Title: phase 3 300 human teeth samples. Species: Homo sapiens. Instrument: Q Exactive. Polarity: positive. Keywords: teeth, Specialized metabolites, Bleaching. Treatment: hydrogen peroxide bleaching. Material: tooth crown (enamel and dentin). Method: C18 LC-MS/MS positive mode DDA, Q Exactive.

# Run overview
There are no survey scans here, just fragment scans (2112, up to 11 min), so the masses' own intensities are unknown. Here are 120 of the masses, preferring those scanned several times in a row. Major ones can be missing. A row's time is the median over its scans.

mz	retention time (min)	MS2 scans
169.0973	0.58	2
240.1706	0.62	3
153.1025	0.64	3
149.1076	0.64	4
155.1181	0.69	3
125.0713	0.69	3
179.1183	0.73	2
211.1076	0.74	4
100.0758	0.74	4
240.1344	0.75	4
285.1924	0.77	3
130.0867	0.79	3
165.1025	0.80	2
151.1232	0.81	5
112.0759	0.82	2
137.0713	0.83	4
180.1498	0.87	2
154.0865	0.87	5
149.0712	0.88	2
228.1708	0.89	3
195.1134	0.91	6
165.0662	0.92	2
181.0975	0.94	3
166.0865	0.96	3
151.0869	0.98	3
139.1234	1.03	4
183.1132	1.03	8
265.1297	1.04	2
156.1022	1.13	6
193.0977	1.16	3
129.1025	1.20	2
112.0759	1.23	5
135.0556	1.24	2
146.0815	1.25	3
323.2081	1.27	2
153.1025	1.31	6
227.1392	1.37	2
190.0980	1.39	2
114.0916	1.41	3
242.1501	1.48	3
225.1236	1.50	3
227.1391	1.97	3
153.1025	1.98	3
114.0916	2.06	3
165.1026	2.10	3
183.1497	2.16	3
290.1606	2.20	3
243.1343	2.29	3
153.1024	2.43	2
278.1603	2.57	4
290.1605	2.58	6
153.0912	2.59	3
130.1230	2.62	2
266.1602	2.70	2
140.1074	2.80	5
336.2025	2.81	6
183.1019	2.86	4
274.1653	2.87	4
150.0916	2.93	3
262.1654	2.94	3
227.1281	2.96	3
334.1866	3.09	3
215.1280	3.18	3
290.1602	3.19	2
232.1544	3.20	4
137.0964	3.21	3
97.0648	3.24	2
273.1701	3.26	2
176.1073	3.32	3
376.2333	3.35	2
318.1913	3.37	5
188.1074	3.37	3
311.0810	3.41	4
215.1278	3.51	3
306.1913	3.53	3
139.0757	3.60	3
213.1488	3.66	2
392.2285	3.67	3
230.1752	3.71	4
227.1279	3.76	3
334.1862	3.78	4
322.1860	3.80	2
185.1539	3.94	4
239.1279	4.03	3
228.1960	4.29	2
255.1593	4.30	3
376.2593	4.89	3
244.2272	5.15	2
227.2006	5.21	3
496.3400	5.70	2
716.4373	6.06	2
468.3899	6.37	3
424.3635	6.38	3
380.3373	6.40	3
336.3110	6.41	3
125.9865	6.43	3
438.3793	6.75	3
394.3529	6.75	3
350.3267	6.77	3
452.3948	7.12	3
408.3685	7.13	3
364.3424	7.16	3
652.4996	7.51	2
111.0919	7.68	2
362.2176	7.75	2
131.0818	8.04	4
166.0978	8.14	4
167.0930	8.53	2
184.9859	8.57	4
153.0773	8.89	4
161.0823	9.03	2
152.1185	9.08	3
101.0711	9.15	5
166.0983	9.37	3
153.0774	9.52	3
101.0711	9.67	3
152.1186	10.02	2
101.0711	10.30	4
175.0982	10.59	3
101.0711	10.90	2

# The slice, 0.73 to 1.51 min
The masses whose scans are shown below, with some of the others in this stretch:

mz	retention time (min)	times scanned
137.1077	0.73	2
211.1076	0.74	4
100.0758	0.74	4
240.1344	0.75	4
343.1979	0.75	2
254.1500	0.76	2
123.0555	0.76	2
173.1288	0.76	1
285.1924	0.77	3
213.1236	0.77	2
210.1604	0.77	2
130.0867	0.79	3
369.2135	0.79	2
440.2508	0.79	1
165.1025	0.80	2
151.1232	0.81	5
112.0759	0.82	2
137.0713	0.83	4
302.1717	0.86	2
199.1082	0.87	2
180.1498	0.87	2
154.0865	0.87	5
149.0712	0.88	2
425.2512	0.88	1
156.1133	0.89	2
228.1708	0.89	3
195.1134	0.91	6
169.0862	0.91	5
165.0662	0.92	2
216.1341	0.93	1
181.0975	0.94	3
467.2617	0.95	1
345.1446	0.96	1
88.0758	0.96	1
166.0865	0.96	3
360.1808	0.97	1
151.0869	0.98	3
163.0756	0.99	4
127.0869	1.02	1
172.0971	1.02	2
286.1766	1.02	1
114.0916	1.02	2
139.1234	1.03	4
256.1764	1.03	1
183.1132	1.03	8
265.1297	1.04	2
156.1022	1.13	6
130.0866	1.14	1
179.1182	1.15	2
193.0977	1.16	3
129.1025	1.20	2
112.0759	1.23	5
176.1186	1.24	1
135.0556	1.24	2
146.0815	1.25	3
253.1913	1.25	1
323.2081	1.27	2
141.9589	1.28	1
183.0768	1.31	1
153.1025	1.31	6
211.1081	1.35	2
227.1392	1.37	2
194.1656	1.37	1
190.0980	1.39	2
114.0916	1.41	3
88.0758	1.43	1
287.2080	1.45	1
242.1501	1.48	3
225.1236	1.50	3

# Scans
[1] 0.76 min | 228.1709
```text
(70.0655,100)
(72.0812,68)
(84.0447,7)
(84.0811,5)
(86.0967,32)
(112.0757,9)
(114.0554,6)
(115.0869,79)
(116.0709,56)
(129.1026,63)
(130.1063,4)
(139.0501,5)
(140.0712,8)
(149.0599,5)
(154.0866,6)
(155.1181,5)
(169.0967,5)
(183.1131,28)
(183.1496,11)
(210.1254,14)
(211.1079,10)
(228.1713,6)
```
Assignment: Ion formula probably C11H22N3O2+. Confidence 0.87. Likely class: Carboxylic acids and derivatives.
Assigned peaks:
- m/z 70.0655 C4H8N+
- m/z 72.0812 C4H10N+
- m/z 84.0447 C4H6NO+
- m/z 84.0811 C5H10N+
- m/z 86.0967 C5H12N+
- m/z 112.0757 C6H10NO+
- m/z 114.0554 C5H8NO2+
- m/z 115.0869 C5H11N2O+
- m/z 116.0709 C5H10NO2+
- m/z 129.1026 C6H13N2O+ (loss of C5H9NO)
- m/z 140.0712 C7H10NO2+ (loss of C4H12N2)
- m/z 154.0866 C8H12NO2+ (loss of C3H10N2)
- m/z 155.1181 C8H15N2O+ (loss of C3H7NO)
- m/z 169.0967 C8H13N2O2+ (loss of C3H9N)
- m/z 183.1131 C9H15N2O2+ (loss of C2H7N)
- m/z 183.1496 C10H19N2O+ (loss of CH3NO)
- m/z 228.1713 C11H22N3O2+ (precursor)

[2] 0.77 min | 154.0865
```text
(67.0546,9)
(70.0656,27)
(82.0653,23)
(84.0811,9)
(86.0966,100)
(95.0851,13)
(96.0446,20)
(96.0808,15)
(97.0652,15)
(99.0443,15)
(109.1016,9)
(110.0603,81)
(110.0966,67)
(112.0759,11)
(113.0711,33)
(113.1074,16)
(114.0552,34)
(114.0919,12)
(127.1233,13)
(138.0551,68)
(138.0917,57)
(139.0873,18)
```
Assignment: Ion formula probably C8H12NO2+. Confidence 0.89.
Assigned peaks:
- m/z 67.0546 C5H7+ (loss of C3H5NO2)
- m/z 70.0656 C4H8N+ (loss of C4H4O2)
- m/z 82.0653 C5H8N+ (loss of C3H4O2)
- m/z 84.0811 C5H10N+ (loss of C3H2O2)
- m/z 95.0851 C7H11+ (loss of CHNO2)
- m/z 96.0446 C5H6NO+ (loss of C3H6O)
- m/z 96.0808 C6H10N+ (loss of C2H2O2)
- m/z 97.0652 C6H9O+ (loss of C2H3NO)
- m/z 99.0443 C5H7O2+ (loss of C3H5N)
- m/z 110.0603 C6H8NO+ (loss of C2H4O)
- m/z 110.0966 C7H12N+ (loss of CO2)
- m/z 112.0759 C6H10NO+ (loss of C2H2O)
- m/z 114.0552 C5H8NO2+ (loss of C3H4)
- m/z 138.0551 C7H8NO2+ (loss of CH4)

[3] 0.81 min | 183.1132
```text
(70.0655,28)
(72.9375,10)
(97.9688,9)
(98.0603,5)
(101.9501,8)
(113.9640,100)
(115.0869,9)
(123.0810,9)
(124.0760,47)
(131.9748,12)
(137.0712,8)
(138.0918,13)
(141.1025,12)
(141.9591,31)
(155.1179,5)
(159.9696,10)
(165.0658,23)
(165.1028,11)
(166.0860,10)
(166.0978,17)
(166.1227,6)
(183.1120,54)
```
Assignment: Ion formula probably C9H15N2O2+. This scan alone may not settle the call. Some main peaks are unassigned, so the spectrum may be mixed.

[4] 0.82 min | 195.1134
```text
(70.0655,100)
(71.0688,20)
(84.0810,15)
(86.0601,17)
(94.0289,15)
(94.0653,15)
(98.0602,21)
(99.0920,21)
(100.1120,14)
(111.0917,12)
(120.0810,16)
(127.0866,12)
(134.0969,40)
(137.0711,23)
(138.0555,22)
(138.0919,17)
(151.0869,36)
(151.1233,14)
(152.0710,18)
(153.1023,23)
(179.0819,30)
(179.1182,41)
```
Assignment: Ion C10H15N2O2+, likely [M+H]+ of C10H14N2O2; structure open. Confidence 0.76.
Chance of each structure for C10H14N2O2 [M+H]+:
- O=C1C2CCCN2C(=O)C2CCCN12, p=33%
- not listed, p=67%
Assigned peaks:
- m/z 70.0655 C4H8N+
- m/z 84.0810 C5H10N+
- m/z 86.0601 C4H8NO+
- m/z 94.0289 C5H4NO+
- m/z 94.0653 C6H8N+
- m/z 98.0602 C5H8NO+ (loss of C5H7NO)
- m/z 99.0920 C5H11N2+ (loss of C5H4O2)
- m/z 111.0917 C6H11N2+ (loss of C4H4O2)
- m/z 120.0810 C8H10N+ (loss of C2H5NO2)
- m/z 127.0866 C6H11N2O+ (loss of C4H4O)
- m/z 134.0969 C9H12N+ (loss of CH3NO2)
- m/z 137.0711 C7H9N2O+ (loss of C3H6O)
- m/z 138.0555 C7H8NO2+ (loss of C3H7N)
- m/z 138.0919 C8H12NO+ (loss of C2H3NO)
- m/z 151.0869 C8H11N2O+ (loss of C2H4O)
- m/z 151.1233 C9H15N2+ (loss of CO2)
- m/z 152.0710 C8H10NO2+ (loss of C2H5N)
- m/z 153.1023 C8H13N2O+ (loss of C2H2O)
- m/z 179.0819 C9H11N2O2+ (loss of CH4)

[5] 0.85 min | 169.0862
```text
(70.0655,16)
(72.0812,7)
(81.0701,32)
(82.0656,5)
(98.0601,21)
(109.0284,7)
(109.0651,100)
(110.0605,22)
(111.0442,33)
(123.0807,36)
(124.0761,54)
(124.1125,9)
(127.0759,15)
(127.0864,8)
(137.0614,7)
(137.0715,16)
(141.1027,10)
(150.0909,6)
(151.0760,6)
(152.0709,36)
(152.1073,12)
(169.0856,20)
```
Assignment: Mass differences fit C2H2O to 127.0759, CH2O2 to 123.0807, C2H4O2 to 109.0651. By mass alone: 151.0760 C9H11O2+, 137.0715 C7H9N2O+, 127.0759 C7H11O2+, 124.0761 C7H10NO+, 123.0807 C8H11O+, 111.0442 C6H7O2+, 110.0605 C6H8NO+, 109.0651 C7H9O+, 109.0284 C6H5O2+, 98.0601 C5H8NO+, 81.0701 C6H9+. No formula scored well. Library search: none.

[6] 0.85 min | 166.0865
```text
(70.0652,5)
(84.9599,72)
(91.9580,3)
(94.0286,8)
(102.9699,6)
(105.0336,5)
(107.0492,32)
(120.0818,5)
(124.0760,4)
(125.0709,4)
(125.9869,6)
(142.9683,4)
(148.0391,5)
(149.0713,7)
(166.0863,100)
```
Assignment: Composition C9H12NO2+; not identified further. May be an in-source fragment.

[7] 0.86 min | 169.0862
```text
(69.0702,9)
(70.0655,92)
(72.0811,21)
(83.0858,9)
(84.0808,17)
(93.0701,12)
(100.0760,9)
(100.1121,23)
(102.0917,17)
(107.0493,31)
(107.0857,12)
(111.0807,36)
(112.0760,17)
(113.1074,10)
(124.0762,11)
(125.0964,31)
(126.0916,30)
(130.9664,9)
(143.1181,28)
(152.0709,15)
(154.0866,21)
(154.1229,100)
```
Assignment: Mass differences fit CO2 to 125.0964. By mass alone: 125.0964 C8H13O+, 124.0762 C7H10NO+, 112.0760 C6H10NO+, 111.0807 C7H11O+, 107.0857 C8H11+, 107.0493 C7H7O+, 100.0760 C5H10NO+, 93.0701 C7H9+, 83.0858 C6H11+, 69.0702 C5H9+. No formula scored well. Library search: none.

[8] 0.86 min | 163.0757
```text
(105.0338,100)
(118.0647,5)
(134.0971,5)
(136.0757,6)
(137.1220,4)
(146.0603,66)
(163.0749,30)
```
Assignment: Ion formula probably C10H11O2+. May be an in-source fragment. Confidence 0.85.
Assigned peaks:
- m/z 105.0338 C7H5O+ (loss of C3H6O)
- m/z 163.0749 C10H11O2+ (precursor)

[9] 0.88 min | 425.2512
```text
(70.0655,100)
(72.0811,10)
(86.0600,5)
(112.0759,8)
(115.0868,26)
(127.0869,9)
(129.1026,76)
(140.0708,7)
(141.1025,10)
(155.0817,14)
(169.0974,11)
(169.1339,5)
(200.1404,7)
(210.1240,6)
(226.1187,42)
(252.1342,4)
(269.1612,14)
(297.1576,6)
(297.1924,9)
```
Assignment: Ion C19H33N6O5+, likely [M+H]+ of C19H32N6O5; structure open. Confidence 0.95.
Assigned peaks:
- m/z 70.0655 C4H8N+
- m/z 72.0811 C4H10N+
- m/z 86.0600 C4H8NO+
- m/z 112.0759 C6H10NO+
- m/z 115.0868 C5H11N2O+
- m/z 127.0869 C6H11N2O+
- m/z 129.1026 C6H13N2O+
- m/z 140.0708 C7H10NO2+
- m/z 141.1025 C7H13N2O+
- m/z 155.0817 C7H11N2O2+
- m/z 169.0974 C8H13N2O2+
- m/z 169.1339 C9H17N2O+
- m/z 200.1404 C9H18N3O2+
- m/z 210.1240 C10H16N3O2+
- m/z 226.1187 C10H16N3O3+
- m/z 252.1342 C12H18N3O3+
- m/z 269.1612 C12H21N4O3+
- m/z 297.1924 C14H25N4O3+

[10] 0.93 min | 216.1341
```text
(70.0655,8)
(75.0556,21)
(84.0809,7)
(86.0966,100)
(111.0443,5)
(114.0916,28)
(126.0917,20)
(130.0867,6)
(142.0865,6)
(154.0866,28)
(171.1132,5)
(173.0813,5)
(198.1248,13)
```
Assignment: Ion C9H18N3O3+, likely [M+H]+ of C9H17N3O3; structure open. Confidence 0.76. Likely class: Carboxylic acids and derivatives.
Chance of each structure for C9H17N3O3 [M+H]+:
- N-(2-amino-2-oxoethyl)-2-formamido-4-methylpentanamide, CC(C)CC(NC=O)C(=O)NCC(N)=O, p=7%
- CCC(C)C(NC=O)C(=O)NCC(N)=O (in silico), p=6%
- not listed, p=87%
Assigned peaks:
- m/z 70.0655 C4H8N+
- m/z 75.0556 C2H7N2O+
- m/z 84.0809 C5H10N+
- m/z 86.0966 C5H12N+
- m/z 111.0443 C6H7O2+
- m/z 114.0916 C6H12NO+
- m/z 126.0917 C7H12NO+ (loss of C2H6N2O2)
- m/z 130.0867 C6H12NO2+ (loss of C3H6N2O)
- m/z 142.0865 C7H12NO2+ (loss of C2H6N2O)
- m/z 154.0866 C8H12NO2+ (loss of CH6N2O)
- m/z 171.1132 C8H15N2O2+ (loss of CH3NO)
- m/z 198.1248 C9H16N3O2+ (loss of H2O)

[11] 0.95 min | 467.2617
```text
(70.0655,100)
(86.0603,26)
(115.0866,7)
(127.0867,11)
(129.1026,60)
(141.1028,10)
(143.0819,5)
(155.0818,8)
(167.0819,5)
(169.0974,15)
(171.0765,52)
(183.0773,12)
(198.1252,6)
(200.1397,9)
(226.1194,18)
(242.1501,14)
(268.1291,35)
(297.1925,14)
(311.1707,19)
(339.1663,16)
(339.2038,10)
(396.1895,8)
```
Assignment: Ion C21H35N6O6+, likely [M+H]+ of C21H34N6O6; structure open. Confidence 0.96.
Assigned peaks:
- m/z 70.0655 C4H8N+
- m/z 86.0603 C4H8NO+
- m/z 115.0866 C5H11N2O+
- m/z 127.0867 C6H11N2O+
- m/z 129.1026 C6H13N2O+
- m/z 141.1028 C7H13N2O+
- m/z 143.0819 C6H11N2O2+
- m/z 155.0818 C7H11N2O2+
- m/z 167.0819 C8H11N2O2+
- m/z 169.0974 C8H13N2O2+
- m/z 171.0765 C7H11N2O3+
- m/z 183.0773 C8H11N2O3+
- m/z 200.1397 C9H18N3O2+
- m/z 226.1194 C10H16N3O3+
- m/z 242.1501 C11H20N3O3+
- m/z 268.1291 C12H18N3O4+
- m/z 297.1925 C14H25N4O3+
- m/z 339.1663 C15H23N4O5+
- m/z 339.2038 C16H27N4O4+
- m/z 396.1895 C17H26N5O6+ (loss of C4H9N)

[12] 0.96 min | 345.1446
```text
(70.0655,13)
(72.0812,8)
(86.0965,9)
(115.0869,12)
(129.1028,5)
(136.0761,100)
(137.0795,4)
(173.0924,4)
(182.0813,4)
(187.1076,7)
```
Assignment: Level 3: C18H20N2O5 | [M+H]+ | Tyr-Tyr or isomer | NC(Cc1ccc(O)cc1)C(O)=NC(Cc1ccc(O)cc1)C(=O)O. (Carboxylic acids and derivatives).
Assigned peaks:
- m/z 136.0761 C8H10NO+
- m/z 182.0813 C9H12NO3+

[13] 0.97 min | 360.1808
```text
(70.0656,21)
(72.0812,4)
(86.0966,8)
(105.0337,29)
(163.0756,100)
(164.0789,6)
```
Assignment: Composition C20H26NO5+; not identified further. Confidence 0.92. Likely class: Benzene and substituted derivatives.
Assigned peaks:
- m/z 105.0337 C7H5O+
- m/z 163.0756 C10H11O2+

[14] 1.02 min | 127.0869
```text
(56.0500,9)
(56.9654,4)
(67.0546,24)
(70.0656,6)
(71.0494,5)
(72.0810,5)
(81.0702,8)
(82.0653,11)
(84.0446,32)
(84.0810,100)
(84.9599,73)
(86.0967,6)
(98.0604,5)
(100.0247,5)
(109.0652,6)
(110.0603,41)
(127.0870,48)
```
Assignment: Composition C6H11N2O+; not identified further. Confidence 0.99.
Assigned peaks:
- m/z 56.0500 C3H6N+ (loss of C3H5NO)
- m/z 67.0546 C5H7+ (loss of CH4N2O)
- m/z 70.0656 C4H8N+ (loss of C2H3NO)
- m/z 71.0494 C4H7O+ (loss of C2H4N2)
- m/z 72.0810 C4H10N+ (loss of C2HNO)
- m/z 82.0653 C5H8N+ (loss of CH3NO)
- m/z 84.0446 C4H6NO+ (loss of C2H5N)
- m/z 84.0810 C5H10N+ (loss of HNCO)
- m/z 98.0604 C5H8NO+ (loss of CH3N)
- m/z 110.0603 C6H8NO+ (loss of NH3)
- m/z 127.0870 C6H11N2O+ (precursor)

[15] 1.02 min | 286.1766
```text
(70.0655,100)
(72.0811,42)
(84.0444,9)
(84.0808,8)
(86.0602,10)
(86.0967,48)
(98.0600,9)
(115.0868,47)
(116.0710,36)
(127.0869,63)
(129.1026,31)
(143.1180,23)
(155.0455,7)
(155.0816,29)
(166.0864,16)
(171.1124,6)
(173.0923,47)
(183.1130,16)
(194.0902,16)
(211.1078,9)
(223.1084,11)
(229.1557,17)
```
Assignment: Ion C13H24N3O4+, likely [M+H]+ of C13H23N3O4; structure open. Confidence 0.94.
Chance of each structure for C13H23N3O4 [M+H]+:
- Gly-Pro-Ile, CCC(C)C(NC(=O)C1CCCN1C(=O)CN)C(=O)O, p=15%
- Gly-Pro-Leu, CC(C)CC(NC(=O)C1CCCN1C(=O)CN)C(=O)O, p=10%
- not listed, p=75%
Assigned peaks:
- m/z 70.0655 C4H8N+
- m/z 72.0811 C4H10N+
- m/z 84.0444 C4H6NO+
- m/z 84.0808 C5H10N+
- m/z 86.0602 C4H8NO+
- m/z 86.0967 C5H12N+
- m/z 98.0600 C5H8NO+
- m/z 115.0868 C5H11N2O+
- m/z 116.0710 C5H10NO2+
- m/z 127.0869 C6H11N2O+
- m/z 129.1026 C6H13N2O+
- m/z 143.1180 C7H15N2O+
- m/z 155.0455 C6H7N2O3+
- m/z 155.0816 C7H11N2O2+
- m/z 166.0864 C9H12NO2+
- m/z 171.1124 C8H15N2O2+
- m/z 173.0923 C7H13N2O3+
- m/z 183.1130 C9H15N2O2+
- m/z 211.1078 C10H15N2O3+ (loss of C3H9NO)
- m/z 223.1084 C11H15N2O3+
- m/z 229.1557 C11H21N2O3+ (loss of C2H3NO)

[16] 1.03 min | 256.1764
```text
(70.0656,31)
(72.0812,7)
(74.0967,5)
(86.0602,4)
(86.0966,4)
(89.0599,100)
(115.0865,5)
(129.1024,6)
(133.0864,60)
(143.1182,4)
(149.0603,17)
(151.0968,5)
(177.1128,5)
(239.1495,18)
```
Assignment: Composition C10H26NO6+; not identified further. Confidence 0.99. Likely class: Organooxygen compounds.
Assigned peaks:
- m/z 89.0599 C4H9O2+
- m/z 133.0864 C6H13O3+
- m/z 151.0968 C6H15O4+
- m/z 177.1128 C8H17O4+
- m/z 239.1495 C10H23O6+ (loss of NH3)

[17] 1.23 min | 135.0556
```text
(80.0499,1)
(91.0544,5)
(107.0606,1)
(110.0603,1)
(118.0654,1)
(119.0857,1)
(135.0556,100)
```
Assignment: Ion C7H7N2O+, likely [M+H]+ of C7H6N2O; structure open.

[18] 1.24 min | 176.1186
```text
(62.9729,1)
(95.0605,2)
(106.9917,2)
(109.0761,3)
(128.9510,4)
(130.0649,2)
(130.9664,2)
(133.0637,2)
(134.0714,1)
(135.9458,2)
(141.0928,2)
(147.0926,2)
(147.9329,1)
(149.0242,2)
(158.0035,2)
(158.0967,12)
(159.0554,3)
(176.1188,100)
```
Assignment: Composition C10H14N3+; not identified further. This scan alone may not settle the call.

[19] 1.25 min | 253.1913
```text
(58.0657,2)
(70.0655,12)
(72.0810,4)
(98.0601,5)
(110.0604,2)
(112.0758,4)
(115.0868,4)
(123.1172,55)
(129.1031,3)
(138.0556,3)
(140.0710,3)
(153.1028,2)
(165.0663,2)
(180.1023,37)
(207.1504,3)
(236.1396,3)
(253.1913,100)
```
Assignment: Ion C14H25N2O2+, likely [M+H]+ of C14H24N2O2; structure open. Confidence 0.84.
Chance of each structure for C14H24N2O2 [M+H]+:
- 1-(2,2,6,6-tetramethylpiperidin-4-yl)piperidine-2,6-dione, CC1(C)CC(N2C(=O)CCCC2=O)CC(C)(C)N1, p=13%
- CC1CC(=O)N(C2CC(C)(C)NC(C)(C)C2)C1=O, p=12%
- not listed, p=75%
Assigned peaks:
- m/z 58.0657 C3H8N+
- m/z 70.0655 C4H8N+
- m/z 72.0810 C4H10N+
- m/z 98.0601 C5H8NO+
- m/z 110.0604 C6H8NO+
- m/z 112.0758 C6H10NO+
- m/z 115.0868 C5H11N2O+
- m/z 123.1172 C9H15+
- m/z 129.1031 C6H13N2O+
- m/z 138.0556 C7H8NO2+
- m/z 140.0710 C7H10NO2+
- m/z 153.1028 C8H13N2O+
- m/z 180.1023 C10H14NO2+ (loss of C4H11N)
- m/z 207.1504 C12H19N2O+ (loss of C2H6O)
- m/z 253.1913 C14H25N2O2+ (precursor)

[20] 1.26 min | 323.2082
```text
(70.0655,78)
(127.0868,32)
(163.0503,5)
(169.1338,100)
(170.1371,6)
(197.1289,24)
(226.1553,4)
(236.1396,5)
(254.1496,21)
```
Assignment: Ion C16H27N4O3+, likely [M+H]+ of C16H26N4O3; structure open. Confidence 0.85.
Assigned peaks:
- m/z 70.0655 C4H8N+
- m/z 127.0868 C6H11N2O+
- m/z 163.0503 C8H7N2O2+
- m/z 169.1338 C9H17N2O+
- m/z 197.1289 C10H17N2O2+
- m/z 226.1553 C11H20N3O2+ (loss of C5H7NO)
- m/z 236.1396 C12H18N3O2+ (loss of C4H9NO)
- m/z 254.1496 C12H20N3O3+ (loss of C4H7N)

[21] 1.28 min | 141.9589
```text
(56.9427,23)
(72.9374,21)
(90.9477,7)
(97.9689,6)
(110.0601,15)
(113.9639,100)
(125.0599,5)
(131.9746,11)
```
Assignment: Probably not a sample metabolite as such: iron adduct ion, FeC3H4NO2+. Confidence 0.97.

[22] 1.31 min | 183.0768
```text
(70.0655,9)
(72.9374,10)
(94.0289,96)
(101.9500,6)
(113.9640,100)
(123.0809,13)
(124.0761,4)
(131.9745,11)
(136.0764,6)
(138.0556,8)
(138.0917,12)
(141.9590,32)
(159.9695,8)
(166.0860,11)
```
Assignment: Ion C8H11N2O3+, likely [M+H]+ of C8H10N2O3; structure open. Some main peaks are unassigned, so the spectrum may be mixed.

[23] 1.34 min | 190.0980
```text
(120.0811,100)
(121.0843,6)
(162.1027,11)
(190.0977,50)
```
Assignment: Composition C10H12N3O+; not identified further. This scan alone may not settle the call. Confidence 0.94.
Assigned peaks:
- m/z 120.0811 C8H10N+ (loss of C2H2N2O)
- m/z 162.1027 C9H12N3+ (loss of CO)
- m/z 190.0977 C10H12N3O+ (precursor)

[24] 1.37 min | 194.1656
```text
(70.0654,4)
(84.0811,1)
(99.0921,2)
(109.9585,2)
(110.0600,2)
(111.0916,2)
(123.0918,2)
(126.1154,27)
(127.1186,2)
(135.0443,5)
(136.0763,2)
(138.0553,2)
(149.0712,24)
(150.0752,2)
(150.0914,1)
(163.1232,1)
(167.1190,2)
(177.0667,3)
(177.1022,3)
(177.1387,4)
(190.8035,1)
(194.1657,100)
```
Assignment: Ion formula probably C11H20N3+. This ion alone may not settle the call. Confidence 0.69.
Assigned peaks:
- m/z 70.0654 C4H8N+
- m/z 84.0811 C5H10N+
- m/z 99.0921 C5H11N2+ (loss of C6H9N)
- m/z 111.0916 C6H11N2+ (loss of C5H9N)
- m/z 123.0918 C7H11N2+ (loss of C4H9N)
- m/z 163.1232 C10H15N2+ (loss of CH5N)
- m/z 177.1387 C11H17N2+ (loss of NH3)
- m/z 194.1657 C11H20N3+ (precursor)

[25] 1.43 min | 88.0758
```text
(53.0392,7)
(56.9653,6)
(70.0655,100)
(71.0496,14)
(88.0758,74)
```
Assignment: Ion C4H10NO+, likely [M+H]+ of C4H9NO; structure open. This scan alone may not settle the call. Confidence 0.89.
Chance of each structure for C4H9NO [M+H]+:
- 3-iminobutan-2-ol, CC(=N)C(C)O, p=12%
- 4-iminobutan-2-ol, CC(O)CC=N, p=7%
- 4-iminobutan-1-ol, N=CCCCO, p=5%
- not listed, p=76%
Assigned peaks:
- m/z 53.0392 C4H5+ (loss of H2O + NH3)
- m/z 70.0655 C4H8N+ (loss of H2O)
- m/z 71.0496 C4H7O+ (loss of NH3)
- m/z 88.0758 C4H10NO+ (precursor)

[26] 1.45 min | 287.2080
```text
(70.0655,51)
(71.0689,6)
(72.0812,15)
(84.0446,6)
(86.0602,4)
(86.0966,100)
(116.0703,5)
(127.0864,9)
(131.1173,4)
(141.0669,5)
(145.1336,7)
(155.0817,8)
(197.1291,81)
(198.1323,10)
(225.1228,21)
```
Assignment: Ranked ion formulas (unconfirmed): C13H27N4O3+, score 0.78. Top candidate: [M+H]+ of C13H26N4O3. If C13H27N4O3+: fragment formulas: 197.1291 C10H17N2O2+, 155.0817 C7H11N2O2+, 145.1336 C7H17N2O+, 141.0669 C6H9N2O2+, 131.1173 C6H15N2O+, 127.0864 C6H11N2O+, 116.0703 C5H10NO2+, 86.0966 C5H12N+, 86.0602 C4H8NO+, 84.0446 C4H6NO+, 72.0812 C4H10N+, 70.0655 C4H8N+. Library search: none.

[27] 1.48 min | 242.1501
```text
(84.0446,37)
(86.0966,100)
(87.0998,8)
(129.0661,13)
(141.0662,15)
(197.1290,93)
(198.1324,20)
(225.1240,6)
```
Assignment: [M+H]+ of C11H19N3O3; a weak lead is CC(C)CC1NC(=O)C(CCC(N)=O)NC1=O or something close to it. Confidence 0.51. Likely class: Carboxylic acids and derivatives.
Assigned peaks:
- m/z 84.0446 C4H6NO+
- m/z 86.0966 C5H12N+
- m/z 129.0661 C5H9N2O2+
- m/z 141.0662 C6H9N2O2+
- m/z 197.1290 C10H17N2O2+ (loss of CH3NO)
- m/z 225.1240 C11H17N2O3+ (loss of NH3)

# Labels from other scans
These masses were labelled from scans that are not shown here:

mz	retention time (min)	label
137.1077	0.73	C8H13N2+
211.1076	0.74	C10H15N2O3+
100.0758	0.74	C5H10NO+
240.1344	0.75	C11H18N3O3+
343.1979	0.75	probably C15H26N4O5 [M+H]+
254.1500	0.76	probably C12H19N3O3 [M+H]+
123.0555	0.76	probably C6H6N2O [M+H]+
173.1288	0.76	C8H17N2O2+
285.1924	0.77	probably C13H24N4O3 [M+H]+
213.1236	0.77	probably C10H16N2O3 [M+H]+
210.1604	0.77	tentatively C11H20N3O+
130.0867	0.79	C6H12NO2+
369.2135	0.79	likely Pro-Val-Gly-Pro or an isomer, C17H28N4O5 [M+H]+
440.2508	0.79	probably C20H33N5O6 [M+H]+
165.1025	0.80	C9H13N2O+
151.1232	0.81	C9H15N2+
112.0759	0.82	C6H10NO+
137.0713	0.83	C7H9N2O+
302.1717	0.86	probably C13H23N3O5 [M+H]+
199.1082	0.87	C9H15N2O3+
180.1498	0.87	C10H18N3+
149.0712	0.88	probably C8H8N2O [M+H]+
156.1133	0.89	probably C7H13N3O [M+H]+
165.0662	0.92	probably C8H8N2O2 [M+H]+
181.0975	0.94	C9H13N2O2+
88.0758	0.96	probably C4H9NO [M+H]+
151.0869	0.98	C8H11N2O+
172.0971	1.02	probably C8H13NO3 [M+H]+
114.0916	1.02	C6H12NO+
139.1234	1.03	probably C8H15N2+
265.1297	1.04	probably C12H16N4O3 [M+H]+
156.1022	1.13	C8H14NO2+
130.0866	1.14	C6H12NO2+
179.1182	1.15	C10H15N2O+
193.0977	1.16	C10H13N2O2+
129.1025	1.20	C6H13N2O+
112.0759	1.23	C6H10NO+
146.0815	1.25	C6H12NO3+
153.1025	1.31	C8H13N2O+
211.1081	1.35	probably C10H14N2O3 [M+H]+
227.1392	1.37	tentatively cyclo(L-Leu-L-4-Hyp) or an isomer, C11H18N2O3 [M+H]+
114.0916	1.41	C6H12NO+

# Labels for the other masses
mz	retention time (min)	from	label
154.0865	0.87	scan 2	tentatively C8H12NO2+
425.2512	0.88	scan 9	probably C19H32N6O5 [M+H]+
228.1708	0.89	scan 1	tentatively C11H22N3O2+
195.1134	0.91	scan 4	probably C10H14N2O2 [M+H]+
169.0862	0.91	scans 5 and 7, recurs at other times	unlabelled (perhaps background, or a peak's tail)
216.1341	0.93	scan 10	probably C9H17N3O3 [M+H]+
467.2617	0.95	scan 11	probably C21H34N6O6 [M+H]+
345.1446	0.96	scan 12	tentatively Tyr-Tyr or an isomer, C18H20N2O5 [M+H]+
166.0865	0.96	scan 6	probably C9H12NO2+
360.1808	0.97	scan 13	C20H26NO5+
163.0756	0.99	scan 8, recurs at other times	tentatively C10H11O2+ (perhaps background, or a peak's tail)
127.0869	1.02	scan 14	C6H11N2O+
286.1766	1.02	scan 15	probably C13H23N3O4 [M+H]+
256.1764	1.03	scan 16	C10H26NO6+
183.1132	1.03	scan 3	tentatively C9H15N2O2+ (the spectrum may be mixed)
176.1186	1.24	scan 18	probably C10H14N3+
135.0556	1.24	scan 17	probably C7H6N2O [M+H]+
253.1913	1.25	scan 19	probably C14H24N2O2 [M+H]+
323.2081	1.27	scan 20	probably C16H26N4O3 [M+H]+
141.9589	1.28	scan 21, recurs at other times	probably an iron adduct ion (perhaps background, or a peak's tail)
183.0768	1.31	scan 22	probably C8H10N2O3 [M+H]+ (the spectrum may be mixed)
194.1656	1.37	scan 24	tentatively C11H20N3+
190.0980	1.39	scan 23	probably C10H12N3O+
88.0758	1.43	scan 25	probably C4H9NO [M+H]+
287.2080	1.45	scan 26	unlabelled
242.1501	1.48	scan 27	tentatively CC(C)CC1NC(=O)C(CCC(N)=O)NC1=O or an isomer, C11H19N3O3 [M+H]+
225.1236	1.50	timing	probably [M+H-NH3]+ of the molecule that gives 242.1501 (tentatively CC(C)CC1NC(=O)C(CCC(N)=O)NC1=O or an isomer)

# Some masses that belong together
- At 1.48 min, 2 masses probably come from one molecule, tentatively CC(C)CC1NC(=O)C(CCC(N)=O)NC1=O or an isomer (C11H19N3O3): 242.1501 [M+H]+ and 225.1236 [M+H-NH3]+.